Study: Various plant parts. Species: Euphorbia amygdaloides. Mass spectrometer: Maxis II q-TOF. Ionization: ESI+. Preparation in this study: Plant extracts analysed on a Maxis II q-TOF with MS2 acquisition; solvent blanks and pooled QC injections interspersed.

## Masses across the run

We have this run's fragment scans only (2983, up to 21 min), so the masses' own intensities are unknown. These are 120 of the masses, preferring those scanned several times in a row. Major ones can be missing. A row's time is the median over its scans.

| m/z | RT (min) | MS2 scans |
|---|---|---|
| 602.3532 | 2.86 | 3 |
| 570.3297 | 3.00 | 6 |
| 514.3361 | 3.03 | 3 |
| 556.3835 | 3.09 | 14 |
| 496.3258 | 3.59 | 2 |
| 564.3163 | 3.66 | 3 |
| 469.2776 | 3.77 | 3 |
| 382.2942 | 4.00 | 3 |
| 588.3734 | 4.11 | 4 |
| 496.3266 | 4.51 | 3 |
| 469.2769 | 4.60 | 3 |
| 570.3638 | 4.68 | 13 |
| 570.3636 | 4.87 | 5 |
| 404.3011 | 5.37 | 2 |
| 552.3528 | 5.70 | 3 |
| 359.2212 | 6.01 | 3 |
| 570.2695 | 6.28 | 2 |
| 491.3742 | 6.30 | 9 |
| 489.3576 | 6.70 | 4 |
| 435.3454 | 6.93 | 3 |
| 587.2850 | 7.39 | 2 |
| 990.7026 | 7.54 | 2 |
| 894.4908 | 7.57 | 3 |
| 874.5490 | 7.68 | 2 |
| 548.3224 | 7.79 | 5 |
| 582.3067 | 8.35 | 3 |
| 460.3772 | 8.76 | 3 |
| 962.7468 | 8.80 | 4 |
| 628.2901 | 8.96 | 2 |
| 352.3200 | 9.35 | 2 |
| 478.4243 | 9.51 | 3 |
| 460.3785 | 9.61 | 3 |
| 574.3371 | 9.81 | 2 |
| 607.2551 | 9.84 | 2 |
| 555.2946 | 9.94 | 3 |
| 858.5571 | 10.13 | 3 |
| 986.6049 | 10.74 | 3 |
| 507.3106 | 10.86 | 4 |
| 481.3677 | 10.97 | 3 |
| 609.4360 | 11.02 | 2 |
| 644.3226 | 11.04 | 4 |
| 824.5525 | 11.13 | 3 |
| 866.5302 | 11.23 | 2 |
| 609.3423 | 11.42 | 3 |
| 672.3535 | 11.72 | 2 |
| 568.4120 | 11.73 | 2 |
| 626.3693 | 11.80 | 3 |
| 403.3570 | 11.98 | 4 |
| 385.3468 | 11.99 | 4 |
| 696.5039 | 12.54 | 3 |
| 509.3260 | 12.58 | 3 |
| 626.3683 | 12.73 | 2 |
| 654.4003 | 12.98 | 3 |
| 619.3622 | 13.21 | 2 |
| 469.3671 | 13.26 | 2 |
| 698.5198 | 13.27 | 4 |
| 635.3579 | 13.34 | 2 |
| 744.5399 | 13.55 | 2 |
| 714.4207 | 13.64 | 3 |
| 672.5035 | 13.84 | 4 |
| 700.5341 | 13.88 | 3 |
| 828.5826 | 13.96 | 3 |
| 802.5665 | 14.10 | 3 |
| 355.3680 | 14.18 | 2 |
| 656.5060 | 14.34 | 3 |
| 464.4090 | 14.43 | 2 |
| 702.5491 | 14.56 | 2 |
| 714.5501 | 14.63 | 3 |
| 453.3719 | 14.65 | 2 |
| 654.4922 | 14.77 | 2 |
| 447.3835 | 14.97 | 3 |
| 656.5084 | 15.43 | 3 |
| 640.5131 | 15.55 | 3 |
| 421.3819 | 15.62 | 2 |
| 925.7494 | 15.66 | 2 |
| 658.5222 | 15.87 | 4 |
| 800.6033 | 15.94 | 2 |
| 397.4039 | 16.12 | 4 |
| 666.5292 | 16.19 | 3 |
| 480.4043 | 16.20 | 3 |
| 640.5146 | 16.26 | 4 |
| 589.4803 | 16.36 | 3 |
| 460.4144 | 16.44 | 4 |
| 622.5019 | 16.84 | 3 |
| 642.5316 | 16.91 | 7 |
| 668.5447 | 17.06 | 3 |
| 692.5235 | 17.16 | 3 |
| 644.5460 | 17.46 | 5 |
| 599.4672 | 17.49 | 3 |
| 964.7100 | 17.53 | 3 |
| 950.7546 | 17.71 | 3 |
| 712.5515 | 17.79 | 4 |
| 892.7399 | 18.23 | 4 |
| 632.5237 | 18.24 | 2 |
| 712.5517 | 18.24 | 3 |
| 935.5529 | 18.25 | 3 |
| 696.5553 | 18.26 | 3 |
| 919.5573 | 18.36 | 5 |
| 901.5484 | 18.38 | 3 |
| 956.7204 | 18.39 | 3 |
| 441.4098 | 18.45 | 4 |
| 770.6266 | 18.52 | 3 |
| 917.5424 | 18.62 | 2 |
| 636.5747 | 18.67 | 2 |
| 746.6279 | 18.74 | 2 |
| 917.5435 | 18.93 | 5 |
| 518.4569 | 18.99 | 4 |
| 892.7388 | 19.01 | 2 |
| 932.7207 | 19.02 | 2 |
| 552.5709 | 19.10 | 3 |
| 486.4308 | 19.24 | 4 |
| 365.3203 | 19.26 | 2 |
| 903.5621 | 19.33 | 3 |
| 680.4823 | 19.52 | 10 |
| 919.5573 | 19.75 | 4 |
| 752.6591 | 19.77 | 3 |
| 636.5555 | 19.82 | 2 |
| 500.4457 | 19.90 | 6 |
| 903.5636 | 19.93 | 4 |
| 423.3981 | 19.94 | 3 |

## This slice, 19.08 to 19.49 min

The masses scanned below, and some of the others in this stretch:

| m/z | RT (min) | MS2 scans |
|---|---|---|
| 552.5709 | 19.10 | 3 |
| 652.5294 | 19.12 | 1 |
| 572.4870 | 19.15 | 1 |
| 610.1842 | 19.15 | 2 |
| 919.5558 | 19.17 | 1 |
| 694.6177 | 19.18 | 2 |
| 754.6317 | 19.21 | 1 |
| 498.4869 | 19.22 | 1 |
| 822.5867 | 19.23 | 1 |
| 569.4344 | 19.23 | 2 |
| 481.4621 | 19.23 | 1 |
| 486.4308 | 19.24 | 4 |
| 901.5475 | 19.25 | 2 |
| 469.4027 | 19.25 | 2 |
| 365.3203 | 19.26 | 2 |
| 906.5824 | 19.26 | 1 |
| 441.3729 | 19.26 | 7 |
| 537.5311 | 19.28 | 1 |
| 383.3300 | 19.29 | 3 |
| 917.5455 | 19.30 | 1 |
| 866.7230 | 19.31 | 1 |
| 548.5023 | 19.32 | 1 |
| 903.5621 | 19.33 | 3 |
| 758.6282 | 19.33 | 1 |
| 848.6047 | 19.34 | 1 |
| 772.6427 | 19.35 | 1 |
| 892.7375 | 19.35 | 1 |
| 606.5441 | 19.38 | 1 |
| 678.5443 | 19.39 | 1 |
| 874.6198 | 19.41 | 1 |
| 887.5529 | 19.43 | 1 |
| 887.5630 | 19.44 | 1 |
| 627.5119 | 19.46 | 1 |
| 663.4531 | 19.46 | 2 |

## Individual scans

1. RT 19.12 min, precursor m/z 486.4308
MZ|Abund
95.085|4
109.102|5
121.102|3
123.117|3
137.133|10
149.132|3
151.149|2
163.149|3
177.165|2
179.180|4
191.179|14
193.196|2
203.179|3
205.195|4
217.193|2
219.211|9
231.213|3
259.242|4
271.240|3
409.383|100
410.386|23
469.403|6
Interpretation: Best ion formula, uncertain: C32H56NO2+. Another ion of the same compound would help confirm this.

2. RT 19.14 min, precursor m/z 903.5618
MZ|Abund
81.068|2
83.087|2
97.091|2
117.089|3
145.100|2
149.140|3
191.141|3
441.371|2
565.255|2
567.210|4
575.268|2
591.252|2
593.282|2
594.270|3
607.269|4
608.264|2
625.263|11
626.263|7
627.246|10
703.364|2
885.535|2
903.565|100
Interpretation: Fragments with one fitting formula: 145.100 C11H13+. No formula scored well. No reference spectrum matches.

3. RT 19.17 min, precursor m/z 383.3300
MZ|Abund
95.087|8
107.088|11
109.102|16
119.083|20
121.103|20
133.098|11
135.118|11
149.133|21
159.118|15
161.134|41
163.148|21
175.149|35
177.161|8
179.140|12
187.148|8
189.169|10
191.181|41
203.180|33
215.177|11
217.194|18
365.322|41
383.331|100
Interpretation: Fragments with one fitting formula: 163.148 C12H19+. No formula scored well. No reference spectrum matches.

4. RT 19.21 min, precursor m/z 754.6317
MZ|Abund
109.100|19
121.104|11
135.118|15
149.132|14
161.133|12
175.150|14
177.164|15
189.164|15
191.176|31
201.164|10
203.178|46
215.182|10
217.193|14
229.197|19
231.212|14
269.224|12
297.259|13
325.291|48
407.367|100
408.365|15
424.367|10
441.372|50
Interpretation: Best ion formula, uncertain: C48H84NO5+. Another ion of the same compound would help confirm this.

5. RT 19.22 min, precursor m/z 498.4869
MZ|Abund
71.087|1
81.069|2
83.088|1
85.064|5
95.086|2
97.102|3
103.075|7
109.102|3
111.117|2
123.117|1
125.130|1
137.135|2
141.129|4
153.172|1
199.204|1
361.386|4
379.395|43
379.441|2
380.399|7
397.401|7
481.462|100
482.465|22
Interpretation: The ion is C31H64NO3+. A better scan would help confirm this.

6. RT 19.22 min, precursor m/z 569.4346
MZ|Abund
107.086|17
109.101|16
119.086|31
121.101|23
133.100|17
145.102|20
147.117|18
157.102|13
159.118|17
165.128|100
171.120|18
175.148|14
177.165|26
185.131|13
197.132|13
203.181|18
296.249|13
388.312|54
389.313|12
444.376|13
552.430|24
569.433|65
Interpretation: Fragments with one fitting formula: 109.101 C8H13+. No formula scored well. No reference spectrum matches.

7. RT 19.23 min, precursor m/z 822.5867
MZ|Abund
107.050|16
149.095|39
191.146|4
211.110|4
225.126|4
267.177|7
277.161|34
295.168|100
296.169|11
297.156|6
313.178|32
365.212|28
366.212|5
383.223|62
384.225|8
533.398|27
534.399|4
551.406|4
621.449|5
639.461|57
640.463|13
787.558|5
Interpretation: Best ion formula, uncertain: C50H80NO8+. Confidence 0.54.
Peak formulas, by exact mass:
- 639.461 C40H63O6+ (loss of C10H17NO2)
- 621.449 C40H61O5+
- 551.406 C36H55O4+
- 533.398 C36H53O3+
- 383.223 C27H29NO+•
- 366.212 C16H32NO8+
- 365.212 C27H27N+•
- 313.178 C20H25O3+
- 295.168 C20H23O2+
- 225.126 C16H17O+
- 211.110 C15H15O+
- 149.095 C10H13O+

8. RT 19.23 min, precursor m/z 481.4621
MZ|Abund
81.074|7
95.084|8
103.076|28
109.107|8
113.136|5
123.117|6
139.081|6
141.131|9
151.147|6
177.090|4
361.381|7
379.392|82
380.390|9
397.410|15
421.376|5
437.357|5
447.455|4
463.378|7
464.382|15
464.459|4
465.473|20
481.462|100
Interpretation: Fragments with one fitting formula: 151.147 C11H19+, 123.117 C9H15+. No formula scored well. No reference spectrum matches.

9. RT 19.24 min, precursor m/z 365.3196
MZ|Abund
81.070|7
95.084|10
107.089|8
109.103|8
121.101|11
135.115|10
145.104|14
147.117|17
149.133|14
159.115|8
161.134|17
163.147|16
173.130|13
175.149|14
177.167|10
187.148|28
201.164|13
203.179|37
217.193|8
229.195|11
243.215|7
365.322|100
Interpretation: Fragments with one fitting formula: 163.147 C12H19+, 159.115 C12H15+, 135.115 C10H15+. No formula scored well. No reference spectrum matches.

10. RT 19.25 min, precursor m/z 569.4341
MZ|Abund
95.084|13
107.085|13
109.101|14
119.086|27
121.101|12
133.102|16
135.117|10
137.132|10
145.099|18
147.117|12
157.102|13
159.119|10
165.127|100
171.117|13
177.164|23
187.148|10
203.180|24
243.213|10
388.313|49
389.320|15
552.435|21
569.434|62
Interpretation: Ion C40H57O2+, likely [M+H]+ of C40H56O2; structure open. Confidence 0.81. Likely class: Prenol lipids.
Peak formulas, by exact mass:
- 569.434 C40H57O2+ precursor
- 187.148 C14H19+
- 177.164 C13H21+
- 171.117 C13H15+
- 165.127 C11H17O+
- 147.117 C11H15+
- 137.132 C10H17+
- 135.117 C10H15+
- 109.101 C8H13+
- 107.085 C8H11+
- 95.084 C7H11+
Possible structures for C40H56O2 [M+H]+ (probability):
- Zeaxanthin, CC(C=CC=C(C)C=CC1=C(C)CC(O)CC1(C)C)=CC=CC=C(C)C=CC=C(C)C=CC1=C(C)CC(O)CC1(C)C, p=0.26
- Cryptoflavin, CC(C=CC=C(C)C=CC1=C(C)CC(O)CC1(C)C)=CC=CC=C(C)C=CC=C(C)C1C=C2C(C)(C)CCCC2(C)O1, p=0.07
- CC(C=CC1=C(C)CCCC1(C)C)=CC=CC(C)=CCOC(=O)C=C(C)C=CC=C(C)C=CC1=C(C)CCCC1(C)C, p=0.05
- CC(C=CC=C(C)C=CC1=C(C)C(=O)C(O)CC1(C)C)=CC=CC=C(C)C=CC=C(C)CCC1=C(C)CCCC1(C)C, p=0.04
- 5,8-Epoxy-5,8-dihydro-beta,beta-caroten-3-ol, CC(C=CC=C(C)C=CC1=C(C)CCCC1(C)C)=CC=CC=C(C)C=CC=C(C)C1C=C2C(C)(C)CC(O)CC2(C)O1, p=0.04
- none of these, p=0.54

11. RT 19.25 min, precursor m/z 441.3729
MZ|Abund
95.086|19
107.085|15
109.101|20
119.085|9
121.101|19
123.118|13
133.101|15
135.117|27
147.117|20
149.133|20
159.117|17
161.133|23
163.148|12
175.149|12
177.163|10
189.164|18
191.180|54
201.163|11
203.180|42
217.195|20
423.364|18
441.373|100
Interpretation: Fragments with one fitting formula: 163.148 C12H19+, 159.117 C12H15+, 135.117 C10H15+, 119.085 C9H11+, 109.101 C8H13+, 107.085 C8H11+. No formula scored well. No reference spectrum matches.

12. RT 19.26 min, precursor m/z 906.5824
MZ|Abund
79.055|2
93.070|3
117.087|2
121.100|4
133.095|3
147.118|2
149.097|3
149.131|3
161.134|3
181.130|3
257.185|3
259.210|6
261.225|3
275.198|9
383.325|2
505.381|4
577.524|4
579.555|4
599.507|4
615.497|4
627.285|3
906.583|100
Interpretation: Fragments with one fitting formula: 149.131 C11H17+. No formula scored well. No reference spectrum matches.

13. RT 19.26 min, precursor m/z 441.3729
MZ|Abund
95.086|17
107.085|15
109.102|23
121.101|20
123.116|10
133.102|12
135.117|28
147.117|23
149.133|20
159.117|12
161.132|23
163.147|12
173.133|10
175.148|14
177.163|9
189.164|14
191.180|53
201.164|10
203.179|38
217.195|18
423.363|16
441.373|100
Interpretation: The ion is C30H49O2+. A better scan would help confirm this.

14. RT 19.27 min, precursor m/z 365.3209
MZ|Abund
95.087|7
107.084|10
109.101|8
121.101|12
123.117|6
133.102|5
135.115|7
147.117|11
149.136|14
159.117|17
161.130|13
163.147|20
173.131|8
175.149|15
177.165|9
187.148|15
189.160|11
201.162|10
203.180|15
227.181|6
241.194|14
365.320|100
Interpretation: Best ion formula, uncertain: C27H41+. Another ion of the same compound would help confirm this.

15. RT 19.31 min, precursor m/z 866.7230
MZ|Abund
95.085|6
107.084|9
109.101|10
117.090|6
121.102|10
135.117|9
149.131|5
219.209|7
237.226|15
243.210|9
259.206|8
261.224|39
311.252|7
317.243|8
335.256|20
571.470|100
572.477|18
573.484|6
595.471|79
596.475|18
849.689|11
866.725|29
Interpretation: Level 3: TG 52:7 | C55H92O6 | [M+NH4]+. Sum composition; the individual chains are not resolved.
Peak formulas, by exact mass:
- 866.725 C55H96NO6+ precursor
- 849.689 C55H93O6+ (loss of NH3)
- 595.471 C39H63O4+
- 573.484 C37H65O4+
- 572.477 C37H64O4+•
- 571.470 C37H63O4+
- 335.256 C21H35O3+
- 243.210 C18H27+
- 219.209 C16H27+
- 149.131 C11H17+
- 135.117 C10H15+
- 117.090 C6H13O2+
- 109.101 C8H13+
- 107.084 C8H11+
- 95.085 C7H11+

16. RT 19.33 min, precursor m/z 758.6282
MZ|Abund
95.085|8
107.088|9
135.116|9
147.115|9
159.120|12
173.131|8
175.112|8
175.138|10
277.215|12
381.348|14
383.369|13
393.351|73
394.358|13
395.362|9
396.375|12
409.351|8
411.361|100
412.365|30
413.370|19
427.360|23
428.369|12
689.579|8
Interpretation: The ion is C47H84NO6+. Confidence 0.90.
Peak formulas, by exact mass:
- 428.369 C25H50NO4+
- 411.361 C29H47O+
- 394.358 C29H46+•
- 393.351 C29H45+
- 381.348 C28H45+
- 277.215 C18H29O2+
- 173.131 C13H17+
- 147.115 C11H15+
- 135.116 C10H15+
- 95.085 C7H11+

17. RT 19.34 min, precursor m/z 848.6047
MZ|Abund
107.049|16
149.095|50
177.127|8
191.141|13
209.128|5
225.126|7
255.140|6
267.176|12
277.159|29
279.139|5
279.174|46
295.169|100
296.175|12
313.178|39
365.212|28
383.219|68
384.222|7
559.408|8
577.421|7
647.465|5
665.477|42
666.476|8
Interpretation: Fragments with one fitting formula: 149.095 C10H13O+, 107.049 C7H7O+. No formula scored well. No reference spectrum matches.

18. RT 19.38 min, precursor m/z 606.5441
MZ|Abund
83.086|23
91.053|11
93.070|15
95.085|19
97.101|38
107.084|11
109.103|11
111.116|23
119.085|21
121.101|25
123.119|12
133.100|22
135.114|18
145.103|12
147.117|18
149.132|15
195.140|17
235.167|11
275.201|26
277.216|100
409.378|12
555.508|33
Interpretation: Ion C38H72NO4+, likely [M+NH4]+ of C38H68O4; structure open. Confidence 0.84.
Peak formulas, by exact mass:
- 277.216 C18H29O2+
- 149.132 C11H17+
- 119.085 C9H11+
- 111.116 C8H15+
- 97.101 C7H13+
- 95.085 C7H11+
- 93.070 C7H9+
- 91.053 C7H7+
- 83.086 C6H11+

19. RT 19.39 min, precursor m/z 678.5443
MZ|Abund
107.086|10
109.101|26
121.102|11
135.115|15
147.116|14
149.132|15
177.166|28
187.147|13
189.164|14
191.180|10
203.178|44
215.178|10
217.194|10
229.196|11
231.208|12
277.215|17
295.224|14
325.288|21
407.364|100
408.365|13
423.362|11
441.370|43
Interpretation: Ion C44H72NO4+, likely [M+NH4]+ of C44H68O4; structure open. Confidence 0.82.
Peak formulas, by exact mass:
- 441.370 C30H49O2+
- 407.364 C30H47+
- 325.288 C24H37+
- 295.224 C18H31O3+
- 277.215 C18H29O2+
- 231.208 C17H27+
- 217.194 C16H25+
- 215.178 C16H23+
- 203.178 C15H23+
- 189.164 C14H21+
- 187.147 C14H19+
- 149.132 C11H17+
- 147.116 C11H15+
- 135.115 C10H15+
- 109.101 C8H13+
- 107.086 C8H11+

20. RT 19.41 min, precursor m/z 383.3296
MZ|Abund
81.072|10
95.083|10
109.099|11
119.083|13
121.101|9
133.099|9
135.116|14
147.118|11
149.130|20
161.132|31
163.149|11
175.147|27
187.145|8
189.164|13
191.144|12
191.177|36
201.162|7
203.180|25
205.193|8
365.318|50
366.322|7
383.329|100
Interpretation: Best ion formula, uncertain: C27H43O+. A better scan would help confirm this.

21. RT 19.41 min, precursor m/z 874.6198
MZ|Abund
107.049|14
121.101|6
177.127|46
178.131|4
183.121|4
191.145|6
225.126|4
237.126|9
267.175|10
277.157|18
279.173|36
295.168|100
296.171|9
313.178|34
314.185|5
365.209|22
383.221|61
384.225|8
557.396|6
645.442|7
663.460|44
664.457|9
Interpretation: Fragments with one fitting formula: 107.049 C7H7O+. No formula scored well. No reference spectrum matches.

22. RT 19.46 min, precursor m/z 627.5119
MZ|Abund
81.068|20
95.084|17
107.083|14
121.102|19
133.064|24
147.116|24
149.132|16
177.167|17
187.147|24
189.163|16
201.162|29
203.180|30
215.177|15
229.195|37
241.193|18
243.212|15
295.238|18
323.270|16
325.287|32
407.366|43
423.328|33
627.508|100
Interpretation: Fragments with one fitting formula: 149.132 C11H17+, 147.116 C11H15+, 95.084 C7H11+. No formula scored well. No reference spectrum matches.

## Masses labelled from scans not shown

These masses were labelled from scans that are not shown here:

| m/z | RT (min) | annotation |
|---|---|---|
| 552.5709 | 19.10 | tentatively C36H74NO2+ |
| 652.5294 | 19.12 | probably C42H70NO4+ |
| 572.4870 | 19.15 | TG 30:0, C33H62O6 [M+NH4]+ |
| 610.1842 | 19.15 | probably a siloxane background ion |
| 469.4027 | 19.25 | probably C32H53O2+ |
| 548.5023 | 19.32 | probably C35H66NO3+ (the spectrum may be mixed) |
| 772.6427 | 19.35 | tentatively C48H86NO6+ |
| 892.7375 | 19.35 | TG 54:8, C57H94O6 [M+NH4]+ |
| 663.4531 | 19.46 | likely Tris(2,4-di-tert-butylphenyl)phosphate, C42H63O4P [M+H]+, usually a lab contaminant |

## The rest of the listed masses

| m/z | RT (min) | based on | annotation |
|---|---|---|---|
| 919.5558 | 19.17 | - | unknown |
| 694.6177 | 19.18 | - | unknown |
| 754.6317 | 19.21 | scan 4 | tentatively C48H84NO5+ |
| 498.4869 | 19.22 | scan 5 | probably C31H64NO3+ |
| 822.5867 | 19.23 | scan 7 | tentatively C50H80NO8+ |
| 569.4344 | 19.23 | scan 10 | probably C40H56O2 [M+H]+ |
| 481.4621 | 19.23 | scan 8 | unknown |
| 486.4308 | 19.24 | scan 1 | tentatively C32H56NO2+ |
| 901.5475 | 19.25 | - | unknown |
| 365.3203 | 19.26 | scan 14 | tentatively C27H41+ |
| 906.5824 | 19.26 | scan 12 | unknown |
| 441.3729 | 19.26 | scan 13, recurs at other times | probably C30H49O2+ (perhaps background, or a peak's tail) |
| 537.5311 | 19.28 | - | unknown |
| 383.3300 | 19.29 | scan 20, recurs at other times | tentatively C27H43O+ (perhaps background, or a peak's tail) |
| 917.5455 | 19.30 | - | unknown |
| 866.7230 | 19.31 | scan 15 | TG 52:7, C55H92O6 [M+NH4]+ |
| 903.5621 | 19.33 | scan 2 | unknown |
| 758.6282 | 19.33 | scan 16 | C47H84NO6+ |
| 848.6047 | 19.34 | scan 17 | unknown |
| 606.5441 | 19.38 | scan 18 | probably C38H68O4 [M+NH4]+ |
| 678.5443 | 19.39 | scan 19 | probably C44H68O4 [M+NH4]+ |
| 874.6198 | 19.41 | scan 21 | unknown |
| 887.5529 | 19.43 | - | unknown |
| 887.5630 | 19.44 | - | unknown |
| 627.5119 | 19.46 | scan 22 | unknown |